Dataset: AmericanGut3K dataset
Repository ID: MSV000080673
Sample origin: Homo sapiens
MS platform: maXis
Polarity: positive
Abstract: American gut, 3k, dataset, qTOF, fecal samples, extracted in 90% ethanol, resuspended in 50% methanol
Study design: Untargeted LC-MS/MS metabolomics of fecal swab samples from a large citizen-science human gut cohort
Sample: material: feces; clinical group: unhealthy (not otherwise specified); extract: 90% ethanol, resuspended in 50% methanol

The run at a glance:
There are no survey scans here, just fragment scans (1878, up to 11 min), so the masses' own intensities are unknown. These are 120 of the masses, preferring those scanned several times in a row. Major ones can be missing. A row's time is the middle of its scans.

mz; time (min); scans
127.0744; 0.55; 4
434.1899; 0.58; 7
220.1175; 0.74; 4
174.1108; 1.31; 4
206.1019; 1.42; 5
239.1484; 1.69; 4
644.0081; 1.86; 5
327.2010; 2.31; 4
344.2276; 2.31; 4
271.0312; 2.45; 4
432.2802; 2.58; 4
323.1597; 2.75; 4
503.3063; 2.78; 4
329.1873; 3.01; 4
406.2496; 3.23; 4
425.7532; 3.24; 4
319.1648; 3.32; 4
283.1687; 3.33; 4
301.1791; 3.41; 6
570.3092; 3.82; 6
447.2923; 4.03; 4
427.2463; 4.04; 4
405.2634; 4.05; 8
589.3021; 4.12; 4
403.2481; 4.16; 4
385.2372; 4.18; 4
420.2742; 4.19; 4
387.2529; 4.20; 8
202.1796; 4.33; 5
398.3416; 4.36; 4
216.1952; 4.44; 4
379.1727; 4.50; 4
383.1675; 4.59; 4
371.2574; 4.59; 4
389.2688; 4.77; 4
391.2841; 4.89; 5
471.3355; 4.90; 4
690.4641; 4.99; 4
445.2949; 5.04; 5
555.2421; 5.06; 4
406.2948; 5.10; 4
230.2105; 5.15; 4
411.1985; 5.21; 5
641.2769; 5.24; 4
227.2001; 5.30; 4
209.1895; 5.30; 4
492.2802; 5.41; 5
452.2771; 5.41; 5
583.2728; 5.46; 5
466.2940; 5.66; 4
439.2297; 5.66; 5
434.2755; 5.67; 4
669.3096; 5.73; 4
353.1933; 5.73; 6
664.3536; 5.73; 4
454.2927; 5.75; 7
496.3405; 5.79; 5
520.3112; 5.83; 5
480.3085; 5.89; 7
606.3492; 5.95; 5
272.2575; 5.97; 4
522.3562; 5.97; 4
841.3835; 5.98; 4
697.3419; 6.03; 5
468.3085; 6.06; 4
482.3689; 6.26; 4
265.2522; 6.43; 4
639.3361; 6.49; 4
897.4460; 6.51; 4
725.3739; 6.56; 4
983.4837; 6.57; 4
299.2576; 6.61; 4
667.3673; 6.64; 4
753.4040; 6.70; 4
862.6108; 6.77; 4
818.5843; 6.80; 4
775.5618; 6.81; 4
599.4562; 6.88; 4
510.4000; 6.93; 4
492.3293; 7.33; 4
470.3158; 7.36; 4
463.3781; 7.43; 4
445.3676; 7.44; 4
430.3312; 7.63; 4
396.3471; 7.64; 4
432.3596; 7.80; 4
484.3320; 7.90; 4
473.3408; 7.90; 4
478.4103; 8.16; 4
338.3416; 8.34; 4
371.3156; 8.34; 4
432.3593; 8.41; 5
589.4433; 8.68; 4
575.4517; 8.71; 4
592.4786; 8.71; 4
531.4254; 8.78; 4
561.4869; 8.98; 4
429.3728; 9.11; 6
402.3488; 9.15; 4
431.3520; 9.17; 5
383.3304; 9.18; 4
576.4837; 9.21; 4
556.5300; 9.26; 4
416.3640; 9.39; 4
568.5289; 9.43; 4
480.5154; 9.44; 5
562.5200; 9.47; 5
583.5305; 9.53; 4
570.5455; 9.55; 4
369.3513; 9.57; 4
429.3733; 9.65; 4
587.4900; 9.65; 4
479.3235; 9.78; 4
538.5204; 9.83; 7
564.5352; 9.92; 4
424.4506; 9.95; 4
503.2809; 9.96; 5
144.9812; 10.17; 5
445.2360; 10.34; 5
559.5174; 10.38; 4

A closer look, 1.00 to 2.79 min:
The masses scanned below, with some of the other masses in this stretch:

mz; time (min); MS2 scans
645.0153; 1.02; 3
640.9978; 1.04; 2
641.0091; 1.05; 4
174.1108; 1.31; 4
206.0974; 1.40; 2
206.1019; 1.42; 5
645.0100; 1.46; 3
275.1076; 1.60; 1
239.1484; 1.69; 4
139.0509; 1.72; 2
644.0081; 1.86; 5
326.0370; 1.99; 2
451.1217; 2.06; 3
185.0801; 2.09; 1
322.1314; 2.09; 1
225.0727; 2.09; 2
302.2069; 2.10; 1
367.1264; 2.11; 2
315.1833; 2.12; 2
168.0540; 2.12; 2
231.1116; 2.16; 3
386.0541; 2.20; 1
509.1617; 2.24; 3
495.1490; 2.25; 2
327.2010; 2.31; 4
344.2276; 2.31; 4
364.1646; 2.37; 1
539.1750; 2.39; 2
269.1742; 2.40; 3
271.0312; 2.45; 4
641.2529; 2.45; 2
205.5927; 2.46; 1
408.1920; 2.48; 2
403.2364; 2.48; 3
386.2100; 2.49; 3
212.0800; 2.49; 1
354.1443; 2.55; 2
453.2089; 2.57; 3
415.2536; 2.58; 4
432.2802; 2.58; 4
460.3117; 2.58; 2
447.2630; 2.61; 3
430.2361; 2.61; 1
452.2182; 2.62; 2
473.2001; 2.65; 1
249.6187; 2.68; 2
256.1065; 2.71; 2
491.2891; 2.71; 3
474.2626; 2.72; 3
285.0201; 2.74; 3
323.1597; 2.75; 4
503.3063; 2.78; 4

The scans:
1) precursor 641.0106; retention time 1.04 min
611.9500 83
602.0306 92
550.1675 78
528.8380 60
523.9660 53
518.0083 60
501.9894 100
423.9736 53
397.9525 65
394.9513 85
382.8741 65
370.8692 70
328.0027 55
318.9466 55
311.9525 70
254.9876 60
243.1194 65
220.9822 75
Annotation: Likely inorganic or metal-containing ion. (p = 0.65)

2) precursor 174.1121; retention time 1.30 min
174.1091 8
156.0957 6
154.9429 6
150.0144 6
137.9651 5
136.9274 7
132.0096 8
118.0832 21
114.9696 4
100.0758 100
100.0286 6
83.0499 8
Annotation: Likely formula C8H15NO3 ([M+H]+, ion C8H16NO3+). A better scan would help confirm this. (p = 0.85).
Peak assignments: 100.0758: C5H10NO+ loss of C3H6O2

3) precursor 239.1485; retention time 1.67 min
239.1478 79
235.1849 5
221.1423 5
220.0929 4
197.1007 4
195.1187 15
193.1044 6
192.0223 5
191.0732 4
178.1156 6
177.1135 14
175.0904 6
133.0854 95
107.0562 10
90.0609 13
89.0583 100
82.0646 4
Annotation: [M+H]+ of C10H22O6, probably pentaethylene glycol, OCCOCCOCCOCCOCCO. (p = 0.74). Likely class: Organooxygen compounds. A better scan would help confirm this.
Chance of each structure for C10H22O6 [M+H]+: pentaethylene glycol, OCCOCCOCCOCCOCCO (0.74) | something else (0.26)
Peak assignments: 239.1478: C10H23O6+ (precursor) | 133.0854: C6H13O3+ from *CCOCCOCCO | 89.0583: C4H9O2+ from *CCOCCO

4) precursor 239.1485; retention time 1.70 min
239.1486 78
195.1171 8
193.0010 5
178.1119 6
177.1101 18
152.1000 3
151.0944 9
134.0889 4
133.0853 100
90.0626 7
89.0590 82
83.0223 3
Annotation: [M+H]+ of C10H22O6, probably pentaethylene glycol, OCCOCCOCCOCCOCCO. (p = 0.86). Likely class: Organooxygen compounds. A better scan would help confirm this.
Chance of each structure for C10H22O6 [M+H]+: pentaethylene glycol, OCCOCCOCCOCCOCCO (0.86) | something else (0.14)
Peak assignments: 239.1486: C10H23O6+ (precursor) | 177.1101: C8H17O4+ from *CCOCCOCCOCCO | 133.0853: C6H13O3+ from *CCOCCOCCO | 89.0590: C4H9O2+ from *CCOCCO

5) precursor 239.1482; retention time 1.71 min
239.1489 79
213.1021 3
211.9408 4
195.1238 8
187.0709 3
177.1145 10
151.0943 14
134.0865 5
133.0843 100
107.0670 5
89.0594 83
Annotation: [M+H]+ of C10H22O6, probably pentaethylene glycol, OCCOCCOCCOCCOCCO. (p = 0.86). Likely class: Organooxygen compounds. A better scan would help confirm this.
Chance of each structure for C10H22O6 [M+H]+: pentaethylene glycol, OCCOCCOCCOCCOCCO (0.86) | something else (0.14)
Peak assignments: 239.1489: C10H23O6+ (precursor) | 133.0843: C6H13O3+ from *CCOCCOCCO | 89.0594: C4H9O2+ from *CCOCCO

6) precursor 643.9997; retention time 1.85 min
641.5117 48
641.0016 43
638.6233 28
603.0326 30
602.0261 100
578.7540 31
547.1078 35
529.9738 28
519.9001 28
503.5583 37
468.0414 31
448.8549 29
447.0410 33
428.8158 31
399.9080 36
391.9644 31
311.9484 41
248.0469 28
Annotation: Likely inorganic or metal-containing ion. (p = 0.65)

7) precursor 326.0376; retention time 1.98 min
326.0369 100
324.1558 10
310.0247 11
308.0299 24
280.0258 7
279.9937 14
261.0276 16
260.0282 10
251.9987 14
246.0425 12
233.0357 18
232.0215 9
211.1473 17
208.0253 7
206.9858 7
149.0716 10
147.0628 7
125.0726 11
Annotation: Ion formula probably C11H12N5O3S2+.

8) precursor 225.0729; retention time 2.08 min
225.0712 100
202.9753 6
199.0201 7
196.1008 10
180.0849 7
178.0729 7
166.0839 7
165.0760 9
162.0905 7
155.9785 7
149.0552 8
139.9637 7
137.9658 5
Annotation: Ion formula probably C9H14NaO5+. Another ion of the same compound would help confirm this.

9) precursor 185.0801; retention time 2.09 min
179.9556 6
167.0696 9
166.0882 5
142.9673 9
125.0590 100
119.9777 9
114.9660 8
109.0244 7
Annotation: Ion formula probably C9H13O4+. (p = 0.68).
Peak assignments: 167.0696: C9H11O3+ loss of H2O | 125.0590: C7H9O2+ loss of C2H4O2

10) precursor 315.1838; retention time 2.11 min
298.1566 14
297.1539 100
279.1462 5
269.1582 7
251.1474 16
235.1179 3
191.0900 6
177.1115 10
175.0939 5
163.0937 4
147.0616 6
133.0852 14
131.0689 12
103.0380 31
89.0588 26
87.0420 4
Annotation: Reads as magnesium adduct ion (MgC15H31O3S+). (p = 0.50)

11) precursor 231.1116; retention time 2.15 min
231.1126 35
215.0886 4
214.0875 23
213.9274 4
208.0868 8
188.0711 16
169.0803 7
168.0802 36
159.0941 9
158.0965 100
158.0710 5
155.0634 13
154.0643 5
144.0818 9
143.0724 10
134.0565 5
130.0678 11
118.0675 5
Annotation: [M+H]+ of C13H14N2O2, probably Tetrahydroharman-3-carboxylic acid, CC1NC(C(=O)O)Cc2c1[nH]c1ccccc21. A better scan would help confirm this. (p = 0.70).
Chance of each structure for C13H14N2O2 [M+H]+: Tetrahydroharman-3-carboxylic acid, CC1NC(C(=O)O)Cc2c1[nH]c1ccccc21 (0.70) | something else (0.30)
Peak assignments: 231.1126: C13H15N2O2+ (precursor) | 168.0802: C12H10N+ loss of CH5NO2 | 158.0965: C11H12N+ loss of C2H3NO2 | 154.0643: C11H8N+ loss of C2H7NO2

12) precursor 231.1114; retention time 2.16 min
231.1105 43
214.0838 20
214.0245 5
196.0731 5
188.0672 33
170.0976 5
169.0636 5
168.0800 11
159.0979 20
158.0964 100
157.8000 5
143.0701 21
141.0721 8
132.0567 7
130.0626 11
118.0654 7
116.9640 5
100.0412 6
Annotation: Ion formula probably C13H15N2O2+. A better scan would help confirm this. (p = 0.59).
Chance of each structure for C13H14N2O2 [M+H]+: Tetrahydroharman-3-carboxylic acid, CC1NC(C(=O)O)Cc2c1[nH]c1ccccc21 (0.46) | something else (0.54)
Peak assignments: 231.1105: C13H15N2O2+ (precursor) | 169.0636: C12H9O+ loss of CH6N2O | 168.0800: C12H10N+ loss of CH5NO2 | 158.0964: C11H12N+ loss of C2H3NO2 | 118.0654: C8H8N+

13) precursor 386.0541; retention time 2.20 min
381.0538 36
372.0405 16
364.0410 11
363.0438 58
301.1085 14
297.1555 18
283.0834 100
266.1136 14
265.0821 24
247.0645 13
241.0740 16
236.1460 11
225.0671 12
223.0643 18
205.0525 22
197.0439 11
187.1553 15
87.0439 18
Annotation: Fragments with one fitting formula: 87.0439 C4H7O2+.

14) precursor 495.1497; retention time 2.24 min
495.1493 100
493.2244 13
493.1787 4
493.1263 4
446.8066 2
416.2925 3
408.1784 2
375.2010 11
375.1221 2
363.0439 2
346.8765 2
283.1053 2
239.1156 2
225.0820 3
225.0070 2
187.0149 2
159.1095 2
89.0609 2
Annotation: Not annotated.

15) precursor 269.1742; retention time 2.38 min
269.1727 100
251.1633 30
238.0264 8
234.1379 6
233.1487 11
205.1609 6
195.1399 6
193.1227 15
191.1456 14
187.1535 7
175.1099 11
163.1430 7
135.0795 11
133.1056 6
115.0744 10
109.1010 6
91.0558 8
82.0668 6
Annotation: The ion is C15H25O4+.

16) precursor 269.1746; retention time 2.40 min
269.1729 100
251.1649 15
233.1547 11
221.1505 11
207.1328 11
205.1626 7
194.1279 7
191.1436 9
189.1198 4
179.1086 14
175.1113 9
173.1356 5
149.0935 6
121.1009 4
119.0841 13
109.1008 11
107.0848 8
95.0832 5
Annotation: The ion is C15H25O4+.

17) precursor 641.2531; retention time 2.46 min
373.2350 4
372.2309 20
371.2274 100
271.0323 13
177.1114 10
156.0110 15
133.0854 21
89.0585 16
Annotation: Fragments with one fitting formula: 133.0854 C6H13O3+, 89.0585 C4H9O2+.

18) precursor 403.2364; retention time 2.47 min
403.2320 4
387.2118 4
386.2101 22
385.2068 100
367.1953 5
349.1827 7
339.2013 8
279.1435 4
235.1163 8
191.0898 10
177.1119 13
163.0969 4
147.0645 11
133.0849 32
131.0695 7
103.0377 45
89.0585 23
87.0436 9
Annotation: Reads as magnesium adduct ion (MgC14H36N4O6Na+). (p = 0.73)

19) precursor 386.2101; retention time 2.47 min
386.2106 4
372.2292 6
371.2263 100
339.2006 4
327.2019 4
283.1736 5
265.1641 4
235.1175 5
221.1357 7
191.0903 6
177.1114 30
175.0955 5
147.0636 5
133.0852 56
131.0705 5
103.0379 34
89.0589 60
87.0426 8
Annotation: Reads as magnesium adduct ion (MgC13H34N2O9+). (p = 0.74)

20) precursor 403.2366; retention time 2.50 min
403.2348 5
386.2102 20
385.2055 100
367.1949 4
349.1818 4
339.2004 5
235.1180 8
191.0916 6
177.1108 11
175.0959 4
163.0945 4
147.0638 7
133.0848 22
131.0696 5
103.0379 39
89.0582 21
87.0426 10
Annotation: Reads as magnesium adduct ion (MgC14H36N4O6Na+). (p = 0.73)

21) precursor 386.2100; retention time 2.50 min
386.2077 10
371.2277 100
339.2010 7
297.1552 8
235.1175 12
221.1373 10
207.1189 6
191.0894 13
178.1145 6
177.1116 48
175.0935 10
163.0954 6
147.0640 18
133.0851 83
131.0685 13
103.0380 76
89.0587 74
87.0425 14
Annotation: Reads as magnesium adduct ion (MgC13H34N2O9+). (p = 0.74)

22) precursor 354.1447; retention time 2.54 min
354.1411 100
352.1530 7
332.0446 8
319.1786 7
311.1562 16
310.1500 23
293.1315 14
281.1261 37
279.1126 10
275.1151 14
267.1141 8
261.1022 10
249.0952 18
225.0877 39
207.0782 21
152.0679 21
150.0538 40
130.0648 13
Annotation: Ion formula probably C19H20N3O4+.

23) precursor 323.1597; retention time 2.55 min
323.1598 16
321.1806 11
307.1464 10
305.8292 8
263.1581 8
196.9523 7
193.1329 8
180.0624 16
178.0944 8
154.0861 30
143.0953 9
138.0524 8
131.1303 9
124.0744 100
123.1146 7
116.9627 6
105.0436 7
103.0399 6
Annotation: Ion formula probably C16H23N2O5+. A better scan would help confirm this. (p = 0.79).
Peak assignments: 323.1598: C16H23N2O5+ (precursor) | 193.1329: C11H17N2O+ | 154.0861: C8H12NO2+ | 124.0744: C7H10NO+ | 105.0436: C6H5N2+

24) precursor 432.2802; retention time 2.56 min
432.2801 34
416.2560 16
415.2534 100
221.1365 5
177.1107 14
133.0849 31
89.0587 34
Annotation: [M+NH4]+ of C18H38O10, probably Nonaethylene glycol, OCCOCCOCCOCCOCCOCCOCCOCCOCCO. (p = 0.87). Likely class: Organooxygen compounds.
Chance of each structure for C18H38O10 [M+NH4]+: Nonaethylene glycol, OCCOCCOCCOCCOCCOCCOCCOCCOCCO (0.87) | something else (0.13)
Peak assignments: 432.2801: C18H42NO10+ (precursor) | 415.2534: C18H39O10+ loss of NH3 | 221.1365: C10H21O5+ from *CCOCCOCCOCCOCCO | 177.1107: C8H17O4+ from *CCOCCOCCOCCO | 133.0849: C6H13O3+ from *CCOCCOCCO | 89.0587: C4H9O2+ from *CCOCCO

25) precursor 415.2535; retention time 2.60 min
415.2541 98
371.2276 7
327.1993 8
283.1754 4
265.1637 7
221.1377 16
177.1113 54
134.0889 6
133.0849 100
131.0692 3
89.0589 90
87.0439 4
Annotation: Comes out with scan 24, and the two masses fit one molecule, C18H38O10, as [M+NH4]+ there and [M+H]+ here. [M+H]+, C18H38O10, OCCOCCOCCOCCOCCOCCOCCOCCOCCO, Nonaethylene glycol [level 2]. Class: Organic oxygen compounds / Organooxygen compounds.
Peak assignments: 415.2541: C18H39O10+ (precursor) | 327.1993: C14H31O8+ from *OCCOCCOCCOCCOCCOCCOCCO | 265.1637: C12H25O6+ from *CCOCCOCCOCCOCCOCCO | 221.1377: C10H21O5+ from *CCOCCOCCOCCOCCO | 177.1113: C8H17O4+ from *CCOCCOCCOCCO | 133.0849: C6H13O3+ from *CCOCCOCCO | 131.0692: C6H11O3+ | 89.0589: C4H9O2+ from *CCOCCO | 87.0439: C4H7O2+

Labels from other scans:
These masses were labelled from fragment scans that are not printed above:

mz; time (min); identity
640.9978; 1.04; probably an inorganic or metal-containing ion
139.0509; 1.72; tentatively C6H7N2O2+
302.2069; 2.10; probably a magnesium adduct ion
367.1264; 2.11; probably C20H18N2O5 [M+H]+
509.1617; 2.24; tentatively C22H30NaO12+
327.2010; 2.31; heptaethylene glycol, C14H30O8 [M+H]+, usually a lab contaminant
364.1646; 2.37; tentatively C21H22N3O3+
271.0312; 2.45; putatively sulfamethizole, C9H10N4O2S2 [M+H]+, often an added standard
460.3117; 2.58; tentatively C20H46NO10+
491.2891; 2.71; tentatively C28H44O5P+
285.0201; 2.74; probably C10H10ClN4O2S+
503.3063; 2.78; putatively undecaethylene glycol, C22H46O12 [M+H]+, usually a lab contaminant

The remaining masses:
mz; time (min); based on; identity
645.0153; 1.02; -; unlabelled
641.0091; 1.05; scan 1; probably an inorganic or metal-containing ion
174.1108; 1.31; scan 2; probably C8H15NO3 [M+H]+
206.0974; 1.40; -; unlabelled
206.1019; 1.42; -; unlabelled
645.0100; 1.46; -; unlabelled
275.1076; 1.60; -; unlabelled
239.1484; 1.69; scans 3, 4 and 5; likely pentaethylene glycol, C10H22O6 [M+H]+, usually a lab contaminant
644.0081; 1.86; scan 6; probably an inorganic or metal-containing ion
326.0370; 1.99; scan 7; tentatively C11H12N5O3S2+
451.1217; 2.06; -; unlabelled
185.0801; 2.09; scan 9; tentatively C9H13O4+
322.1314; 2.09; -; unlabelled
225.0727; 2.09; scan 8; tentatively C9H14NaO5+
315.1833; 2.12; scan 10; probably a magnesium adduct ion
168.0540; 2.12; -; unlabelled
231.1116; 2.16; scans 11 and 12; likely Tetrahydroharman-3-carboxylic acid, C13H14N2O2 [M+H]+
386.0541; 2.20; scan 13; unlabelled
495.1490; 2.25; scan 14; unlabelled
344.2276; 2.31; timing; probably [M+NH4]+ of the molecule that gives 327.2010 (heptaethylene glycol), usually a lab contaminant
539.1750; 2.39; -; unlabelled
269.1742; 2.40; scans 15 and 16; probably C15H25O4+
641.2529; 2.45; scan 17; unlabelled
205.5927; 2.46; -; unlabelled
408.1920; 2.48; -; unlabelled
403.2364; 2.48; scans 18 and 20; probably a magnesium adduct ion
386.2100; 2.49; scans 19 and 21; probably a magnesium adduct ion
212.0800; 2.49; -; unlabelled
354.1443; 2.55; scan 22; tentatively C19H20N3O4+
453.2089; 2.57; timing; probably [M+K]+ of the molecule that gives 415.2536 (putatively Nonaethylene glycol), usually a lab contaminant
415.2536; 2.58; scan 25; putatively Nonaethylene glycol, C18H38O10 [M+H]+, usually a lab contaminant
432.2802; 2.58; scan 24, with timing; probably [M+NH4]+ of the molecule that gives 415.2536 (putatively Nonaethylene glycol), usually a lab contaminant
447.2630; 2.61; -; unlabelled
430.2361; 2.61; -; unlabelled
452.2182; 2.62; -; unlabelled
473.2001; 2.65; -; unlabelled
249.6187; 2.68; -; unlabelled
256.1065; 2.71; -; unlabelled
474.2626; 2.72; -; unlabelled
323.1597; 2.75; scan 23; tentatively C16H23N2O5+

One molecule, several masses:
- At 2.31 min, 2 masses probably come from one molecule, heptaethylene glycol (C14H30O8), usually a lab contaminant: 327.2010 [M+H]+ and 344.2276 [M+NH4]+.
- At 2.58 min, 3 masses probably come from one molecule, putatively Nonaethylene glycol (C18H38O10), usually a lab contaminant: 415.2536 [M+H]+, 432.2802 [M+NH4]+ and 453.2089 [M+K]+.